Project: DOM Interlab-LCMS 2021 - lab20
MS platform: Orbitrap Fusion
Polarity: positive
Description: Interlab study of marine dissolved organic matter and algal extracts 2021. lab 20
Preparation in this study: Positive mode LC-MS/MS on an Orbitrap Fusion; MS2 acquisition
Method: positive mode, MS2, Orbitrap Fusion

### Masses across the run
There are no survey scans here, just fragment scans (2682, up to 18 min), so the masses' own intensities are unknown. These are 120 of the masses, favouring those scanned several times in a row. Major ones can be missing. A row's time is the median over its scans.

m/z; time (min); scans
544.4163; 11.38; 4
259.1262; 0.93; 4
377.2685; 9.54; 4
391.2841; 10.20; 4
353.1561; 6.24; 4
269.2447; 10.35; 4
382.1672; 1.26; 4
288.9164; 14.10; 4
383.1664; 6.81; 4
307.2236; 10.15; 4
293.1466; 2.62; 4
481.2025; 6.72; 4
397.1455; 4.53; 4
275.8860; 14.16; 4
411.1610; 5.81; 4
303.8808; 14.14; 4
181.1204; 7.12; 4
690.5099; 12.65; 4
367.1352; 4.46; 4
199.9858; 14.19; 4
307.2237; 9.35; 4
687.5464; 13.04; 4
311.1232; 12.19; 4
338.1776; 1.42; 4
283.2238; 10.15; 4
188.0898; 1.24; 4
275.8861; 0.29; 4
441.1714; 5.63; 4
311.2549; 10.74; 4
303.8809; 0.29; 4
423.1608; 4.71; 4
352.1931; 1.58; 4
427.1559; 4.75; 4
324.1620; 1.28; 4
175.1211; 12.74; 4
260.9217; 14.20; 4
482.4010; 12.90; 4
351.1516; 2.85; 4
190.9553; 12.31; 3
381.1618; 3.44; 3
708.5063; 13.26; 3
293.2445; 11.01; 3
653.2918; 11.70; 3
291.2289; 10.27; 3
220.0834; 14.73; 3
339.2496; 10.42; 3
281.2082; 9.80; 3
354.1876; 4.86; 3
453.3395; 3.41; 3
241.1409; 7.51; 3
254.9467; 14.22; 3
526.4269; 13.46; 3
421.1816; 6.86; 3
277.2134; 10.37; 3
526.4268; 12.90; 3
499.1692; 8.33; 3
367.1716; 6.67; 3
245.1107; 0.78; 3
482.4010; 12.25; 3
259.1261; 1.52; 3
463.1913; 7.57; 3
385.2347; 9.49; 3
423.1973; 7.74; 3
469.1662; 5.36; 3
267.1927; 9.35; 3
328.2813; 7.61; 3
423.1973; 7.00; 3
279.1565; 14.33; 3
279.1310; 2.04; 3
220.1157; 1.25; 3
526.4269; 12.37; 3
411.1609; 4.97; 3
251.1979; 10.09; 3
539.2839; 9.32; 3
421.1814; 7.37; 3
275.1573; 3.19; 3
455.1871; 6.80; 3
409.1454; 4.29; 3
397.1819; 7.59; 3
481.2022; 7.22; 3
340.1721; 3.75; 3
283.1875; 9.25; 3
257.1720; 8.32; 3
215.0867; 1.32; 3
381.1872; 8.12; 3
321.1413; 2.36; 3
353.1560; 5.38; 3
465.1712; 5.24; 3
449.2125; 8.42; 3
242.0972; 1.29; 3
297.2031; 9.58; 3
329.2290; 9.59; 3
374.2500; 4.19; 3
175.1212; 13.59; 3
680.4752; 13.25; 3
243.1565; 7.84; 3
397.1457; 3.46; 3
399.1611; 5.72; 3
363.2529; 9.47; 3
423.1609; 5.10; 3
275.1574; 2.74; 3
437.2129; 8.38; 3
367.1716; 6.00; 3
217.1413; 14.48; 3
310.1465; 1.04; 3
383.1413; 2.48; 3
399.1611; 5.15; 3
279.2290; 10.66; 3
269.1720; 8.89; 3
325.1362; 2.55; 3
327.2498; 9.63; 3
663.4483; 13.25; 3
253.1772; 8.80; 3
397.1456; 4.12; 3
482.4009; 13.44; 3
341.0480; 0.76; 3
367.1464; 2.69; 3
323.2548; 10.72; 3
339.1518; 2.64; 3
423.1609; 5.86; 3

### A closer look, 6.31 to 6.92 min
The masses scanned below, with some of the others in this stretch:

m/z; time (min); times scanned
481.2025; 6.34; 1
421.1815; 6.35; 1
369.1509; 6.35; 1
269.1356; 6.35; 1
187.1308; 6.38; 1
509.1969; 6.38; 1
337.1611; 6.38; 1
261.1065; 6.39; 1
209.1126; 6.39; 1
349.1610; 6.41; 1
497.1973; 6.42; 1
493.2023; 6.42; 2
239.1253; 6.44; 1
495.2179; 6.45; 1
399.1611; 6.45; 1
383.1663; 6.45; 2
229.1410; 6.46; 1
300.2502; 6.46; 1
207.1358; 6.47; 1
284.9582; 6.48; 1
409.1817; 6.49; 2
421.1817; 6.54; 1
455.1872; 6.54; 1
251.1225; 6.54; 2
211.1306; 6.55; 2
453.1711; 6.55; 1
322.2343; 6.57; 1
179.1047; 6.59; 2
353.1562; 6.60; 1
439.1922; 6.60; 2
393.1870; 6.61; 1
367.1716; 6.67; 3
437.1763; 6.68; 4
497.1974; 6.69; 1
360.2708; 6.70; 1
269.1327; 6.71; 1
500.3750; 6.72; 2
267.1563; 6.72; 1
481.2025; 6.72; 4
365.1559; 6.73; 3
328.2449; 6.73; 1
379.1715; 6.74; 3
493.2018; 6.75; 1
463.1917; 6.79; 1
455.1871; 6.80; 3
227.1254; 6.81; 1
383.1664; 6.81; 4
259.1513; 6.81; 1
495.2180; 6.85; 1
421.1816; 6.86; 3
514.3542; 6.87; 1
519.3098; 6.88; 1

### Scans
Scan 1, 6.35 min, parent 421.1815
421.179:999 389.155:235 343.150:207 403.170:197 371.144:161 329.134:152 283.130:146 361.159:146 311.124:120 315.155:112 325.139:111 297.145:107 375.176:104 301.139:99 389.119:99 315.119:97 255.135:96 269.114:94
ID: Ion formula C22H29O8+; adduct and structure open. Estimated probability 1.00.
Annotated peaks: 255.135 C17H19O2+; 269.114 C17H17O3+; 283.130 C18H19O3+; 297.145 C19H21O3+; 301.139 C18H21O4+; 311.124 C19H19O4+; 315.119 C18H19O5+; 315.155 C19H23O4+; 325.139 C20H21O4+; 329.134 C19H21O5+ (C3H8O3 lost); 343.150 C20H23O5+ (C2H6O3 lost); 361.159 C20H25O6+ (C2H4O2 lost); 371.144 C21H23O6+; 375.176 C21H27O6+ (CH2O2 lost); 389.155 C21H25O7+ (CH4O lost); 403.170 C22H27O7+ (H2O lost); 421.179 C22H29O8+ (precursor)

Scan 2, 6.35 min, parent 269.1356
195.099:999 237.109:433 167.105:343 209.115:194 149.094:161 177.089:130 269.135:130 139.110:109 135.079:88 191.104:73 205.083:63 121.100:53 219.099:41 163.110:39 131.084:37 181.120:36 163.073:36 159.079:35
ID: C14H21O5+; most likely C14H20O5 as [M+H]+. No structure assigned. Estimated probability 0.95.
Annotated peaks: 121.100 C9H13+; 135.079 C9H11O+; 139.110 C9H15O+; 149.094 C10H13O+; 167.105 C10H15O2+; 177.089 C11H13O2+ (C3H8O3 lost); 191.104 C12H15O2+ (C2H6O3 lost); 195.099 C11H15O3+ (C3H6O2 lost); 205.083 C12H13O3+; 209.115 C12H17O3+ (C2H4O2 lost); 219.099 C13H15O3+; 237.109 C13H17O4+ (CH4O lost); 269.135 C14H21O5+ (precursor)

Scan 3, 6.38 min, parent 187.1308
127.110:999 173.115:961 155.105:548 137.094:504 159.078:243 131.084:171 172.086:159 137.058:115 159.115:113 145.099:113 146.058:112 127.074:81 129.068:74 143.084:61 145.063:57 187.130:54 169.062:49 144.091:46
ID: C10H19O3+; most likely C10H18O3 as [M+H]+. No structure assigned. Estimated probability 0.95.
Annotated peaks: 127.074 C7H11O2+ (C3H8O lost); 127.110 C8H15O+ (C2H4O2 lost); 137.094 C9H13O+; 155.105 C9H15O2+ (CH4O lost); 173.115 C9H17O3+ (CH2 lost); 187.130 C10H19O3+ (precursor)

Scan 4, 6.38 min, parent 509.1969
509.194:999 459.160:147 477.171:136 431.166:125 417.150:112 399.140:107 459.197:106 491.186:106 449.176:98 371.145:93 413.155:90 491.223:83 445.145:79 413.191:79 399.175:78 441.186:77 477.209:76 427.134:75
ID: Best ion formula, uncertain: C25H33O11+. Estimated probability 0.75.
Annotated peaks: 371.145 C21H23O6+; 399.140 C22H23O7+; 399.175 C23H27O6+; 413.155 C23H25O7+; 413.191 C24H29O6+ (CH4O5 lost); 417.150 C22H25O8+ (C3H8O3 lost); 427.134 C23H23O8+; 431.166 C23H27O8+ (C2H6O3 lost); 445.145 C23H25O9+; 449.176 C23H29O9+ (C2H4O2 lost); 459.160 C24H27O9+; 477.171 C24H29O10+ (CH4O lost); 491.186 C25H31O10+ (H2O lost); 509.194 C25H33O11+ (precursor)

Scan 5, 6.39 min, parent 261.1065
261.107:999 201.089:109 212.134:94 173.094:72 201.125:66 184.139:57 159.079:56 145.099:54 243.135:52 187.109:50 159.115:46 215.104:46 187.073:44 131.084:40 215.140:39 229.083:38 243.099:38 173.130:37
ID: C13H18NaO4+; most likely C13H18O4 as [M+Na]+. No structure assigned. This ion alone may not settle the call. Estimated probability 0.72.
Annotated peaks: 131.084 C10H11+; 145.099 C11H13+; 159.079 C11H11O+; 159.115 C12H15+; 173.094 C12H13O+; 187.073 C12H11O2+; 187.109 C13H15O+; 201.089 C13H13O2+; 261.107 C13H18NaO4+ (precursor)

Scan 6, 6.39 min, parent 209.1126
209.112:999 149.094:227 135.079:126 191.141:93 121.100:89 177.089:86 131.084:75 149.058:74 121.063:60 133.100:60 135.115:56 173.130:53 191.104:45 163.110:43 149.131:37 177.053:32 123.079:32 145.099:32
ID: Comes out with scan 3, and together they fit one molecule, C10H18O3, as [M+H]+ there and [M+Na]+ here. That would make the ion C10H18NaO3+.
Annotated peaks: 121.063 C8H9O+; 121.100 C9H13+; 123.079 C8H11O+; 131.084 C10H11+; 133.100 C10H13+; 135.079 C9H11O+; 135.115 C10H15+; 149.094 C10H13O+; 209.112 C10H18NaO3+ (precursor)

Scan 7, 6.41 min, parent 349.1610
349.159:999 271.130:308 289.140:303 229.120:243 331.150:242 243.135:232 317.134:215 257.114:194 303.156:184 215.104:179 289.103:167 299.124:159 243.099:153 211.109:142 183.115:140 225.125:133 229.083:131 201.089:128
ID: Ion formula C19H25O6+; adduct and structure open. Estimated probability 1.00.
Annotated peaks: 183.115 C14H15+; 201.089 C13H13O2+; 211.109 C15H15O+; 215.104 C14H15O2+; 225.125 C16H17O+; 229.083 C14H13O3+; 229.120 C15H17O2+; 243.099 C15H15O3+; 243.135 C16H19O2+; 257.114 C16H17O3+ (C3H8O3 lost); 271.130 C17H19O3+ (C2H6O3 lost); 289.103 C16H17O5+ (C3H8O lost); 289.140 C17H21O4+ (C2H4O2 lost); 299.124 C18H19O4+; 303.156 C18H23O4+ (CH2O2 lost); 317.134 C18H21O5+ (CH4O lost); 331.150 C19H23O5+ (H2O lost); 349.159 C19H25O6+ (precursor)

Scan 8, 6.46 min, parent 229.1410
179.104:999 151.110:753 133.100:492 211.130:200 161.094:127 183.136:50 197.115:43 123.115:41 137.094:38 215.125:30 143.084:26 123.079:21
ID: C12H21O4+; most likely C12H20O4 as [M+H]+. No structure assigned. Estimated probability 0.98.
Annotated peaks: 123.115 C9H15+; 133.100 C10H13+; 151.110 C10H15O+ (C2H6O3 lost); 161.094 C11H13O+; 179.104 C11H15O2+; 183.136 C11H19O2+ (CH2O2 lost); 197.115 C11H17O3+ (CH4O lost); 211.130 C12H19O3+ (H2O lost)

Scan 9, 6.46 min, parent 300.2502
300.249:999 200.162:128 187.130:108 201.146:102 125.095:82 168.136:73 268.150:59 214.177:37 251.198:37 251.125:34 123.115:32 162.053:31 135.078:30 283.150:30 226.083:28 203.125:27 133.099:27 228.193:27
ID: Best ion formula, uncertain: C17H34NO3+. Estimated probability 0.84.
Annotated peaks: 123.115 C9H15+; 125.095 C8H13O+; 133.099 C10H13+; 135.078 C9H11O+; 168.136 C10H18NO+; 187.130 C10H19O3+; 200.162 C11H22NO2+; 201.146 C11H21O3+ (C6H13N lost); 214.177 C12H24NO2+ (C5H10O lost); 228.193 C13H26NO2+ (C4H8O lost); 251.198 C16H27O2+; 300.249 C17H34NO3+ (precursor)

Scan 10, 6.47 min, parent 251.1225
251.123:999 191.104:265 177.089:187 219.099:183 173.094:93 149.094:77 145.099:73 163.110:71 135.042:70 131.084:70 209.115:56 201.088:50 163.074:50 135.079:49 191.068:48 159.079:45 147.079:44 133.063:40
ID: C12H20NaO4+; most likely C12H20O4 as [M+Na]+. No structure assigned. Estimated probability 0.89.
Annotated peaks: 131.084 C10H11+; 133.063 C9H9O+; 135.042 C8H7O2+; 135.079 C9H11O+; 145.099 C11H13+; 147.079 C10H11O+; 149.094 C10H13O+; 159.079 C11H11O+; 163.074 C10H11O2+; 163.110 C11H15O+; 173.094 C12H13O+; 177.089 C11H13O2+; 191.104 C12H15O2+; 209.115 C12H17O3+; 251.123 C12H20NaO4+ (precursor)

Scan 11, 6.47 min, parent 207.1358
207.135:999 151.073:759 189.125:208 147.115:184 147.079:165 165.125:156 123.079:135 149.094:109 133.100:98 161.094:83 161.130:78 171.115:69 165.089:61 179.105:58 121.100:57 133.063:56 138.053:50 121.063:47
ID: Ion formula C13H19O2+; adduct and structure open. Estimated probability 1.00.
Annotated peaks: 121.063 C8H9O+ (C5H10O lost); 121.100 C9H13+ (C4H6O2 lost); 123.079 C8H11O+ (C5H8O lost); 133.063 C9H9O+ (C4H10O lost); 133.100 C10H13+ (C3H6O2 lost); 147.079 C10H11O+ (C3H8O lost); 147.115 C11H15+ (C2H4O2 lost); 149.094 C10H13O+ (C3H6O lost); 151.073 C9H11O2+ (C4H8 lost); 161.094 C11H13O+ (C2H6O lost); 161.130 C12H17+ (CH2O2 lost); 165.089 C10H13O2+ (C3H6 lost); 165.125 C11H17O+ (C2H2O lost); 171.115 C13H15+ (2 H2O lost); 179.105 C11H15O2+ (C2H4 lost); 189.125 C13H17O+ (H2O lost); 207.135 C13H19O2+ (precursor)

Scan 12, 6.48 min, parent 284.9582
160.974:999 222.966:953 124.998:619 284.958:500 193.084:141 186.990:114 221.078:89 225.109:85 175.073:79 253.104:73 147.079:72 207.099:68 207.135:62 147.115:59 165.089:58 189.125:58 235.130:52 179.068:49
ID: C6H13Cl3O4P+; most likely C6H12Cl3O4P as [M+H]+. No structure assigned. Estimated probability 0.78.

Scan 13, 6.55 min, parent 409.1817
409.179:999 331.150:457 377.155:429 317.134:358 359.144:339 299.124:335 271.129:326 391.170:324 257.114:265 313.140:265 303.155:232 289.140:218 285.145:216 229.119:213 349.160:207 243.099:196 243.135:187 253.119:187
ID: C21H29O8+; most likely C21H28O8 as [M+H]+. No structure assigned. Estimated probability 0.97.
Annotated peaks: 229.119 C15H17O2+; 243.099 C15H15O3+; 243.135 C16H19O2+; 257.114 C16H17O3+; 271.129 C17H19O3+; 285.145 C18H21O3+; 289.140 C17H21O4+; 299.124 C18H19O4+; 303.155 C18H23O4+; 313.140 C19H21O4+; 317.134 C18H21O5+ (C3H8O3 lost); 331.150 C19H23O5+ (C2H6O3 lost); 349.160 C19H25O6+ (C2H4O2 lost); 359.144 C20H23O6+; 377.155 C20H25O7+ (CH4O lost); 391.170 C21H27O7+ (H2O lost); 409.179 C21H29O8+ (precursor)

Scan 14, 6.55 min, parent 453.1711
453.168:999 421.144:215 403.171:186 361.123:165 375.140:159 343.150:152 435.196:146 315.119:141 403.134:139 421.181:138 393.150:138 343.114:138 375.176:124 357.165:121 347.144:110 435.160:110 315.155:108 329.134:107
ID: C22H29O10+; most likely C22H28O10 as [M+H]+. No structure assigned. Estimated probability 0.83.
Annotated peaks: 315.119 C18H19O5+; 315.155 C19H23O4+; 329.134 C19H21O5+; 343.114 C19H19O6+; 343.150 C20H23O5+; 347.144 C19H23O6+; 357.165 C21H25O5+ (CH4O5 lost); 361.123 C19H21O7+ (C3H8O3 lost); 375.140 C20H23O7+ (C2H6O3 lost); 375.176 C21H27O6+ (CH2O4 lost); 393.150 C20H25O8+ (C2H4O2 lost); 403.134 C21H23O8+; 421.144 C21H25O9+ (CH4O lost); 435.160 C22H27O9+ (H2O lost); 453.168 C22H29O10+ (precursor)

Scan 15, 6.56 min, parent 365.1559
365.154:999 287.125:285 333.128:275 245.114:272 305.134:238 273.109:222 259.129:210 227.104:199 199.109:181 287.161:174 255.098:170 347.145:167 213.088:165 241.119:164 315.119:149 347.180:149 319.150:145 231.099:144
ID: C19H25O7+; most likely C19H24O7 as [M+H]+. No structure assigned. Estimated probability 0.86.
Annotated peaks: 199.109 C14H15O+; 213.088 C14H13O2+; 227.104 C15H15O2+; 231.099 C14H15O3+; 241.119 C16H17O2+; 245.114 C15H17O3+; 255.098 C16H15O3+; 259.129 C16H19O3+; 273.109 C16H17O4+ (C3H8O3 lost); 287.125 C17H19O4+ (C2H6O3 lost); 287.161 C18H23O3+ (CH2O4 lost); 305.134 C17H21O5+ (C2H4O2 lost); 315.119 C18H19O5+; 319.150 C18H23O5+ (CH2O2 lost); 347.145 C19H23O6+ (H2O lost); 365.154 C19H25O7+ (precursor)

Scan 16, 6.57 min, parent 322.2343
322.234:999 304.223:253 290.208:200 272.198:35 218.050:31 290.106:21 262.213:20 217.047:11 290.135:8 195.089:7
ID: C19H32NO3+; most likely C19H31NO3 as [M+H]+. No structure assigned. Estimated probability 0.95.
Annotated peaks: 262.213 C17H28NO+ (C2H4O2 lost); 272.198 C18H26NO+; 290.208 C18H28NO2+ (CH4O lost); 304.223 C19H30NO2+ (H2O lost); 322.234 C19H32NO3+ (precursor)
Ranked candidates for C19H31NO3 [M+H]+: 10% Penicolinate D, COC(=O)c1ccc(CCCCCCCCCCC(C)O)cn1; 3% CCCCCCCCC1CCC(O)c2[nH]c(C)c(OC)c(=O)c21; 87% not listed

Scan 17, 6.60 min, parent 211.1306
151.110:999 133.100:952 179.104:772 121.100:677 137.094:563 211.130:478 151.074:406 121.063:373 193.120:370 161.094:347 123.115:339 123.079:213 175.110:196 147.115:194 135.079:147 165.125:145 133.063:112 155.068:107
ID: Ion formula C12H19O3+; adduct and structure open. Estimated probability 1.00.
Annotated peaks: 121.063 C8H9O+ (C4H10O2 lost); 121.100 C9H13+ (C3H6O3 lost); 123.079 C8H11O+ (C4H8O2 lost); 123.115 C9H15+ (C3H4O3 lost); 133.063 C9H9O+; 133.100 C10H13+ (C2H6O3 lost); 135.079 C9H11O+ (C3H8O2 lost); 137.094 C9H13O+ (C3H6O2 lost); 147.115 C11H15+ (CH2O2 + H2O lost); 151.074 C9H11O2+ (C3H8O lost); 151.110 C10H15O+ (C2H4O2 lost); 155.068 C8H11O3+ (C4H8 lost); 161.094 C11H13O+; 165.125 C11H17O+ (CH2O2 lost); 175.110 C12H15O+ (2 H2O lost); 179.104 C11H15O2+ (CH4O lost); 193.120 C12H17O2+ (H2O lost); 211.130 C12H19O3+ (precursor)

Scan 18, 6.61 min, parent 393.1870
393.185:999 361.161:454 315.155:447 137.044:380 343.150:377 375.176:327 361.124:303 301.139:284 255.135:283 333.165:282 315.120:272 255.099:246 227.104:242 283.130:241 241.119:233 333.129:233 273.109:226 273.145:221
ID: C21H29O7+; most likely C21H28O7 as [M+H]+. No structure assigned. Estimated probability 0.77.
Annotated peaks: 227.104 C15H15O2+; 241.119 C16H17O2+; 255.135 C17H19O2+; 273.109 C16H17O4+; 273.145 C17H21O3+; 283.130 C18H19O3+; 301.139 C18H21O4+ (C3H8O3 lost); 315.120 C18H19O5+; 315.155 C19H23O4+ (C2H6O3 lost); 333.129 C18H21O6+ (C3H8O lost); 333.165 C19H25O5+ (C2H4O2 lost); 343.150 C20H23O5+; 361.161 C20H25O6+ (CH4O lost); 375.176 C21H27O6+ (H2O lost); 393.185 C21H29O7+ (precursor)

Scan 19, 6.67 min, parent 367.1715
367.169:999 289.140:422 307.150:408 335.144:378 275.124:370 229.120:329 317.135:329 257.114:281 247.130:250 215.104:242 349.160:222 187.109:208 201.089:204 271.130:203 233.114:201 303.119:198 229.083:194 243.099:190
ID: Ion formula C19H27O7+; adduct and structure open. Estimated probability 1.00.
Annotated peaks: 187.109 C13H15O+; 201.089 C13H13O2+; 215.104 C14H15O2+; 229.120 C15H17O2+; 233.114 C14H17O3+; 247.130 C15H19O3+; 257.114 C16H17O3+; 271.130 C17H19O3+; 275.124 C16H19O4+ (C3H8O3 lost); 289.140 C17H21O4+ (C2H6O3 lost); 303.119 C17H19O5+; 307.150 C17H23O5+ (C2H4O2 lost); 317.135 C18H21O5+; 335.144 C18H23O6+ (CH4O lost); 349.160 C19H25O6+ (H2O lost); 367.169 C19H27O7+ (precursor)

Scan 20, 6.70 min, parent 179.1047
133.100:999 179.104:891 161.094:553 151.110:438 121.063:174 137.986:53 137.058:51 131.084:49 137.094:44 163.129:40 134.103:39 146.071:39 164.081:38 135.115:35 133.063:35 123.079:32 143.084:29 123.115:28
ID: C11H15O2+; most likely C11H14O2 as [M+H]+. No structure assigned. Estimated probability 0.77.
Annotated peaks: 121.063 C8H9O+ (C3H6O lost); 131.084 C10H11+ (CH4O2 lost); 133.100 C10H13+ (CH2O2 lost); 137.058 C8H9O2+ (C3H6 lost); 137.094 C9H13O+ (C2H2O lost); 151.110 C10H15O+ (CO lost); 161.094 C11H13O+ (H2O lost); 179.104 C11H15O2+ (precursor)

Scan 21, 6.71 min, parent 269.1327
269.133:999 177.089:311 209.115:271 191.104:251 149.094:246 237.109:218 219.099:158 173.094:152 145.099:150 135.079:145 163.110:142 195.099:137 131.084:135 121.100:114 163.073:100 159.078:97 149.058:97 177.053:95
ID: Best ion formula, uncertain: C12H22NaO5+. This spectrum alone may not be enough to confirm it. Estimated probability 0.73.
Annotated peaks: 121.100 C9H13+; 131.084 C10H11+; 135.079 C9H11O+; 145.099 C11H13+; 149.058 C9H9O2+; 149.094 C10H13O+; 159.078 C11H11O+; 163.073 C10H11O2+; 163.110 C11H15O+; 173.094 C12H13O+; 177.089 C11H13O2+; 191.104 C12H15O2+; 195.099 C11H15O3+; 209.115 C12H17O3+; 269.133 C12H22NaO5+ (precursor)

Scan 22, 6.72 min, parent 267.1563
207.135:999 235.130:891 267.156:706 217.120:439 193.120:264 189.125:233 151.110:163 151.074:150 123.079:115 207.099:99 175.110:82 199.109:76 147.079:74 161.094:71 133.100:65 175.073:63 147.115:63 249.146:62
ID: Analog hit: Methyl jasmonate | CCC=CCC1C(=O)CCC1CC(=O)OC | [M+H]+ | delta +42.0106 | +C2H2O. So [M+H]+ of C15H22O4. Likely change: an acetyl group added. The scaffold is a hypothesis.
Annotated peaks: 123.079 C8H11O+; 133.100 C10H13+; 147.079 C10H11O+; 147.115 C11H15+; 151.074 C9H11O2+; 151.110 C10H15O+; 161.094 C11H13O+; 175.110 C12H15O+ (C3H8O3 lost); 189.125 C13H17O+ (C2H6O3 lost); 193.120 C12H17O2+ (C3H6O2 lost); 207.099 C12H15O3+ (C3H8O lost); 207.135 C13H19O2+ (C2H4O2 lost); 217.120 C14H17O2+; 235.130 C14H19O3+ (CH4O lost); 249.146 C15H21O3+ (H2O lost); 267.156 C15H23O4+ (precursor)

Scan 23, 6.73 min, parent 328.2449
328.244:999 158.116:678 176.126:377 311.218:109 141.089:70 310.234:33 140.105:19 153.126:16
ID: Ion formula C18H34NO4+; adduct and structure open. Estimated probability 1.00.
Annotated peaks: 141.089 C8H13O2+; 158.116 C8H16NO2+; 176.126 C8H18NO3+; 310.234 C18H32NO3+ (H2O lost); 311.218 C18H31O4+ (NH3 lost); 328.244 C18H34NO4+ (precursor)

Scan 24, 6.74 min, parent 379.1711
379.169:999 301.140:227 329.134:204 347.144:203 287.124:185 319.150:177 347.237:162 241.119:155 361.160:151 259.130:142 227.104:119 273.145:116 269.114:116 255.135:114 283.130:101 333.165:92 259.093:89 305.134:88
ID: Ion formula C20H27O7+; adduct and structure open. Estimated probability 1.00.
Annotated peaks: 227.104 C15H15O2+; 241.119 C16H17O2+; 255.135 C17H19O2+; 259.093 C15H15O4+; 259.130 C16H19O3+; 269.114 C17H17O3+; 273.145 C17H21O3+; 283.130 C18H19O3+; 287.124 C17H19O4+ (C3H8O3 lost); 301.140 C18H21O4+ (C2H6O3 lost); 305.134 C17H21O5+ (C3H6O2 lost); 319.150 C18H23O5+ (C2H4O2 lost); 329.134 C19H21O5+; 333.165 C19H25O5+ (CH2O2 lost); 347.144 C19H23O6+ (CH4O lost); 361.160 C20H25O6+ (H2O lost); 379.169 C20H27O7+ (precursor)

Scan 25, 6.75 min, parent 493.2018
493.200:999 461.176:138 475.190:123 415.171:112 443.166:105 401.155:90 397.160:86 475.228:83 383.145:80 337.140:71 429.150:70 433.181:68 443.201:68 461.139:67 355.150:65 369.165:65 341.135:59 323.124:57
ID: Best ion formula, uncertain: C25H33O10+. Estimated probability 0.78.
Annotated peaks: 341.135 C20H21O5+; 355.150 C21H23O5+; 369.165 C22H25O5+; 383.145 C22H23O6+; 397.160 C23H25O6+; 401.155 C22H25O7+ (C3H8O3 lost); 415.171 C23H27O7+ (C2H6O3 lost); 429.150 C23H25O8+; 433.181 C23H29O8+ (C2H4O2 lost); 443.166 C24H27O8+; 461.176 C24H29O9+ (CH4O lost); 475.190 C25H31O9+ (H2O lost); 493.200 C25H33O10+ (precursor)

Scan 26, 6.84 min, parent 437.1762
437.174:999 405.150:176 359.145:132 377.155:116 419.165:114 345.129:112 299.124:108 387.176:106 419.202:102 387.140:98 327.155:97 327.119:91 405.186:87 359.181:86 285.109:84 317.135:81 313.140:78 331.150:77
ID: Best ion formula, uncertain: C22H29O9+. Estimated probability 0.80.
Annotated peaks: 285.109 C17H17O4+; 299.124 C18H19O4+; 313.140 C19H21O4+; 317.135 C18H21O5+; 327.119 C19H19O5+; 327.155 C20H23O4+; 331.150 C19H23O5+; 345.129 C19H21O6+ (C3H8O3 lost); 359.145 C20H23O6+ (C2H6O3 lost); 359.181 C21H27O5+ (CH2O4 lost); 377.155 C20H25O7+ (C2H4O2 lost); 387.140 C21H23O7+; 405.150 C21H25O8+ (CH4O lost); 419.165 C22H27O8+ (H2O lost); 437.174 C22H29O9+ (precursor)

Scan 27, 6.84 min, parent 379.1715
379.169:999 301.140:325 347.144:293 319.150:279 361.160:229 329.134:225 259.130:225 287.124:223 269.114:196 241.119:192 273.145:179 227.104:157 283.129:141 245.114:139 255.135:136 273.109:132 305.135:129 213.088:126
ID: Ion formula C20H27O7+; adduct and structure open. Estimated probability 1.00.
Annotated peaks: 213.088 C14H13O2+; 227.104 C15H15O2+; 241.119 C16H17O2+; 245.114 C15H17O3+; 255.135 C17H19O2+; 259.130 C16H19O3+; 269.114 C17H17O3+; 273.109 C16H17O4+; 273.145 C17H21O3+; 283.129 C18H19O3+; 287.124 C17H19O4+ (C3H8O3 lost); 301.140 C18H21O4+ (C2H6O3 lost); 305.135 C17H21O5+ (C3H6O2 lost); 319.150 C18H23O5+ (C2H4O2 lost); 329.134 C19H21O5+; 347.144 C19H23O6+ (CH4O lost); 361.160 C20H25O6+ (H2O lost); 379.169 C20H27O7+ (precursor)

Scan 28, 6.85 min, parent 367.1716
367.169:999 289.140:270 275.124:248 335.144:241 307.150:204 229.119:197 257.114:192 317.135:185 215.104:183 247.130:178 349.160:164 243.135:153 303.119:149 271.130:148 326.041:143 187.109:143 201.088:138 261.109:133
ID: C19H27O7+; most likely C19H26O7 as [M+H]+. No structure assigned. Estimated probability 0.95.
Annotated peaks: 187.109 C13H15O+; 201.088 C13H13O2+; 215.104 C14H15O2+; 229.119 C15H17O2+; 243.135 C16H19O2+; 247.130 C15H19O3+; 257.114 C16H17O3+; 261.109 C15H17O4+; 271.130 C17H19O3+; 275.124 C16H19O4+ (C3H8O3 lost); 289.140 C17H21O4+ (C2H6O3 lost); 303.119 C17H19O5+; 307.150 C17H23O5+ (C2H4O2 lost); 317.135 C18H21O5+; 335.144 C18H23O6+ (CH4O lost); 349.160 C19H25O6+ (H2O lost); 367.169 C19H27O7+ (precursor)

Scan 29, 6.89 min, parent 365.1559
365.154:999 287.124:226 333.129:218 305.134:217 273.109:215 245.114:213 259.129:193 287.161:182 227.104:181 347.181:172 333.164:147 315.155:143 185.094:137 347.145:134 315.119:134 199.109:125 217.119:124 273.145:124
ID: Ion formula C19H25O7+; adduct and structure open. Estimated probability 1.00.
Annotated peaks: 185.094 C13H13O+; 199.109 C14H15O+; 217.119 C14H17O2+; 227.104 C15H15O2+; 245.114 C15H17O3+; 259.129 C16H19O3+; 273.109 C16H17O4+ (C3H8O3 lost); 273.145 C17H21O3+ (C2H4O4 lost); 287.124 C17H19O4+ (C2H6O3 lost); 287.161 C18H23O3+ (CH2O4 lost); 305.134 C17H21O5+ (C2H4O2 lost); 315.119 C18H19O5+; 333.129 C18H21O6+ (CH4O lost); 347.145 C19H23O6+ (H2O lost); 365.154 C19H25O7+ (precursor)

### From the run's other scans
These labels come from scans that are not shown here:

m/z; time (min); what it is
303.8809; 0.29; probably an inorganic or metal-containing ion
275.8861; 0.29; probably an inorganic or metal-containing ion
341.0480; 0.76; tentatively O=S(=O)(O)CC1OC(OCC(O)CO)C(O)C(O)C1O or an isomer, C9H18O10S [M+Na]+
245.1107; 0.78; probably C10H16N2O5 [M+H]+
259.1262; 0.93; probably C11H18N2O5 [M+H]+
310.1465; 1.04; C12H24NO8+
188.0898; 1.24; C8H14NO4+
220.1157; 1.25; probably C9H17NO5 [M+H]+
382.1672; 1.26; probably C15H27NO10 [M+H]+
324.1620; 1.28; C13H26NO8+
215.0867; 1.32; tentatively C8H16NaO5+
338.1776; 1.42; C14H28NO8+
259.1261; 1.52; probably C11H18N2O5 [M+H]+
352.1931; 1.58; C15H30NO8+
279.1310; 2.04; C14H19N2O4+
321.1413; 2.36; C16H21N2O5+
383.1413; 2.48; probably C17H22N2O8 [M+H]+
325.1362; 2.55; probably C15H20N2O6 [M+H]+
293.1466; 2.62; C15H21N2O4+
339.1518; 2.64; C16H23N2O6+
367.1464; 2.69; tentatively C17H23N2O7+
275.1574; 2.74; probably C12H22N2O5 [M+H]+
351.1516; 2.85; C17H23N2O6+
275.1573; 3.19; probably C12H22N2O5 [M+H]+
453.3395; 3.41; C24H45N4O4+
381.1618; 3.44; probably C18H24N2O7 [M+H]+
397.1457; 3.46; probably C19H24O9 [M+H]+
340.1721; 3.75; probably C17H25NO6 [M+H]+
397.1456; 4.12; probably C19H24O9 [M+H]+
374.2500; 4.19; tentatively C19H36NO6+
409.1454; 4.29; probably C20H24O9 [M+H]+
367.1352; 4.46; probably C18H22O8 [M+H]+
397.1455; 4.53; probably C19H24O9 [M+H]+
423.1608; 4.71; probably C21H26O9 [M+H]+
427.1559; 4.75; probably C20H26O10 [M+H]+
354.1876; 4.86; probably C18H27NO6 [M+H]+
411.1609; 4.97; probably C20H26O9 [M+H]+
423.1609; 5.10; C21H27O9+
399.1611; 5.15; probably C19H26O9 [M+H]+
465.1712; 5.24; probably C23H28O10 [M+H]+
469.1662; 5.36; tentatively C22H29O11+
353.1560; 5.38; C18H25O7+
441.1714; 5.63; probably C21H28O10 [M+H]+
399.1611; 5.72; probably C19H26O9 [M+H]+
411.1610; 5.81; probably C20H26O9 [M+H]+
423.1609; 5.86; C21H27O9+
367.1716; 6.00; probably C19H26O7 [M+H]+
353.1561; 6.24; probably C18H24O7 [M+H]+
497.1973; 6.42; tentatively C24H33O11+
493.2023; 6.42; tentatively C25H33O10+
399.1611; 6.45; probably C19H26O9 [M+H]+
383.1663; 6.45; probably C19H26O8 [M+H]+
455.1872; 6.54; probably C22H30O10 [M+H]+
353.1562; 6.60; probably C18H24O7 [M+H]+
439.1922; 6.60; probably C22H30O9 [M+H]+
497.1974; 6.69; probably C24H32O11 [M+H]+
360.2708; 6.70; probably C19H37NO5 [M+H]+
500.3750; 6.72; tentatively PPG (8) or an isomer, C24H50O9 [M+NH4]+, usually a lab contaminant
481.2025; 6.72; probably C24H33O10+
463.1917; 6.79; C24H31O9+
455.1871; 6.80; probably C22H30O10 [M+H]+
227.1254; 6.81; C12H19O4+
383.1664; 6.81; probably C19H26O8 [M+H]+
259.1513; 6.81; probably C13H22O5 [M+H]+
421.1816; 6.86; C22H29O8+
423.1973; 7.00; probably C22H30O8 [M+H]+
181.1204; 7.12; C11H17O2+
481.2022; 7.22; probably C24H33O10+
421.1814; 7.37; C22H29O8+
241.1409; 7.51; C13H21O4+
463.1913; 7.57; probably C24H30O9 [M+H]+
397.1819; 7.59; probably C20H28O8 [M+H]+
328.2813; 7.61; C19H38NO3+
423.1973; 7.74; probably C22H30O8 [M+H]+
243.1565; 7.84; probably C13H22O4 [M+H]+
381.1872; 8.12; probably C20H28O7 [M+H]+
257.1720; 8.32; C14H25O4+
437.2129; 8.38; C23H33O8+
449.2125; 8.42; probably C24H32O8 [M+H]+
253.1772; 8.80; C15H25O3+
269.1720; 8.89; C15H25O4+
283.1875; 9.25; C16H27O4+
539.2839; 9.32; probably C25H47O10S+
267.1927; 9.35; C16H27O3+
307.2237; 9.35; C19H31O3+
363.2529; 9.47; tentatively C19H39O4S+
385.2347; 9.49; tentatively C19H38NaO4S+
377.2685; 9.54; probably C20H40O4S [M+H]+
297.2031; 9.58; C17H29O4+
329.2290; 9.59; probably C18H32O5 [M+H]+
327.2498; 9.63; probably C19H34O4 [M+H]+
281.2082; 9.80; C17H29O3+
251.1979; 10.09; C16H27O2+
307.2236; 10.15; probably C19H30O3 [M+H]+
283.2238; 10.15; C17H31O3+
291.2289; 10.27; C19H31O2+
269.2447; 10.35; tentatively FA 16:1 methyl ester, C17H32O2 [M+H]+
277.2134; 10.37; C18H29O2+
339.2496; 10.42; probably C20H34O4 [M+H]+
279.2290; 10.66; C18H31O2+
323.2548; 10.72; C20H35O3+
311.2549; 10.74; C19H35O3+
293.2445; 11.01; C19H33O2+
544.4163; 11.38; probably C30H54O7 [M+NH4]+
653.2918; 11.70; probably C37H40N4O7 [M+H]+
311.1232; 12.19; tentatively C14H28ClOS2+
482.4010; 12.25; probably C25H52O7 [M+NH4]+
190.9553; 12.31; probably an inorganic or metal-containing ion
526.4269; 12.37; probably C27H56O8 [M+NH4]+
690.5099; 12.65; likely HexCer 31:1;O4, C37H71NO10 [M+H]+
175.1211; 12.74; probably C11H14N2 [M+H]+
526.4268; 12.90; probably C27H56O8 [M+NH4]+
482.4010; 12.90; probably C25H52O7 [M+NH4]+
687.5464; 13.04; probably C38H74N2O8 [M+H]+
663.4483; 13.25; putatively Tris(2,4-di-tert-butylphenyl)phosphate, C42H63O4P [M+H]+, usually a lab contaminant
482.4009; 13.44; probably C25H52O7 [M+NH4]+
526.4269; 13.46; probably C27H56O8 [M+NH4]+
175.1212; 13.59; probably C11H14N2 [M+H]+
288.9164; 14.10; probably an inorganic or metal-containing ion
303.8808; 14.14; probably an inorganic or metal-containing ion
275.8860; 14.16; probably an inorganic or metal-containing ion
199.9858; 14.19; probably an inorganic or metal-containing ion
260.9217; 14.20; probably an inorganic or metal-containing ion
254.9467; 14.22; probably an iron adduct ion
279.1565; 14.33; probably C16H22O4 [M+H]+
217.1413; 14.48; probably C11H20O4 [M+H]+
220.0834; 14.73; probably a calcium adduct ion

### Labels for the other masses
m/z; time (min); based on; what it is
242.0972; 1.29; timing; probably [M+Na]+ of the molecule that gives 220.1157 (C9H17NO5)
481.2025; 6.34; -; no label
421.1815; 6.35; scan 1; C22H29O8+
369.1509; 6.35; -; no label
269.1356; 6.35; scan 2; probably C14H20O5 [M+H]+
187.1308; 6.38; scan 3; probably C10H18O3 [M+H]+
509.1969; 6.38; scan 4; tentatively C25H33O11+
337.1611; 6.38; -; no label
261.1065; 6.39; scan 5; probably C13H18O4 [M+Na]+
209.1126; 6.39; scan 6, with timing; probably [M+Na]+ of the molecule that gives 187.1308 (C10H18O3)
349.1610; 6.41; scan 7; C19H25O6+
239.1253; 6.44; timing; probably [M+H]+ of the molecule that gives 261.1065 (C13H18O4)
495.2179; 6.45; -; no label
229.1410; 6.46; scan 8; probably C12H20O4 [M+H]+
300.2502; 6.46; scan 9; tentatively C17H34NO3+
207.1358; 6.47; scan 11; C13H19O2+
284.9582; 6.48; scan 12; probably C6H12Cl3O4P [M+H]+
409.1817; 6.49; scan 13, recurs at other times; probably C21H28O8 [M+H]+ (perhaps background, or a peak's tail)
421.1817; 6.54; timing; probably [M+H-H2O]+ of the molecule that gives 439.1922 (C22H30O9)
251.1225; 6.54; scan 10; probably C12H20O4 [M+Na]+
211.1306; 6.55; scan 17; C12H19O3+
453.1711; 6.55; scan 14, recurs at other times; probably C22H28O10 [M+H]+ (perhaps background, or a peak's tail)
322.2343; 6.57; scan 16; probably C19H31NO3 [M+H]+
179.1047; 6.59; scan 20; probably C11H14O2 [M+H]+
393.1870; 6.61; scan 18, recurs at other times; probably C21H28O7 [M+H]+ (perhaps background, or a peak's tail)
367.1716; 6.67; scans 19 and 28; probably C19H26O7 [M+H]+
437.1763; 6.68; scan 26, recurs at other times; tentatively C22H29O9+ (perhaps background, or a peak's tail)
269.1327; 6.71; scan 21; tentatively C12H22NaO5+
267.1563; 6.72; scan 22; probably C15H22O4 [M+H]+
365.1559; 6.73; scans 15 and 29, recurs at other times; probably C19H24O7 [M+H]+ (perhaps background, or a peak's tail)
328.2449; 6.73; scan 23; C18H34NO4+
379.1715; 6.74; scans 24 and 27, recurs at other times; C20H27O7+ (perhaps background, or a peak's tail)
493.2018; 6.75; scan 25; tentatively C25H33O10+
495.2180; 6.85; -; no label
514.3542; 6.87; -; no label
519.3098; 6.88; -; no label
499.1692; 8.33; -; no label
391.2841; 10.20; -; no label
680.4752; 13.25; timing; probably [M+NH4]+ of the molecule that gives 663.4483 (putatively Tris(2,4-di-tert-butylphenyl)phosphate), usually a lab contaminant
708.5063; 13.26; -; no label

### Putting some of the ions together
- At 1.25 min, 2 masses probably come from one molecule, C9H17NO5: 220.1157 [M+H]+ and 242.0972 [M+Na]+.
- At 6.38 min, 2 masses probably come from one molecule, C10H18O3: 187.1308 [M+H]+ and 209.1126 [M+Na]+.
- At 6.39 min, 2 masses probably come from one molecule, C13H18O4: 261.1065 [M+Na]+ and 239.1253 [M+H]+.
- At 6.60 min, 2 masses probably come from one molecule, C22H30O9: 439.1922 [M+H]+ and 421.1817 [M+H-H2O]+.
- At 13.25 min, 2 masses probably come from one molecule, putatively Tris(2,4-di-tert-butylphenyl)phosphate (C42H63O4P), usually a lab contaminant: 663.4483 [M+H]+ and 680.4752 [M+NH4]+.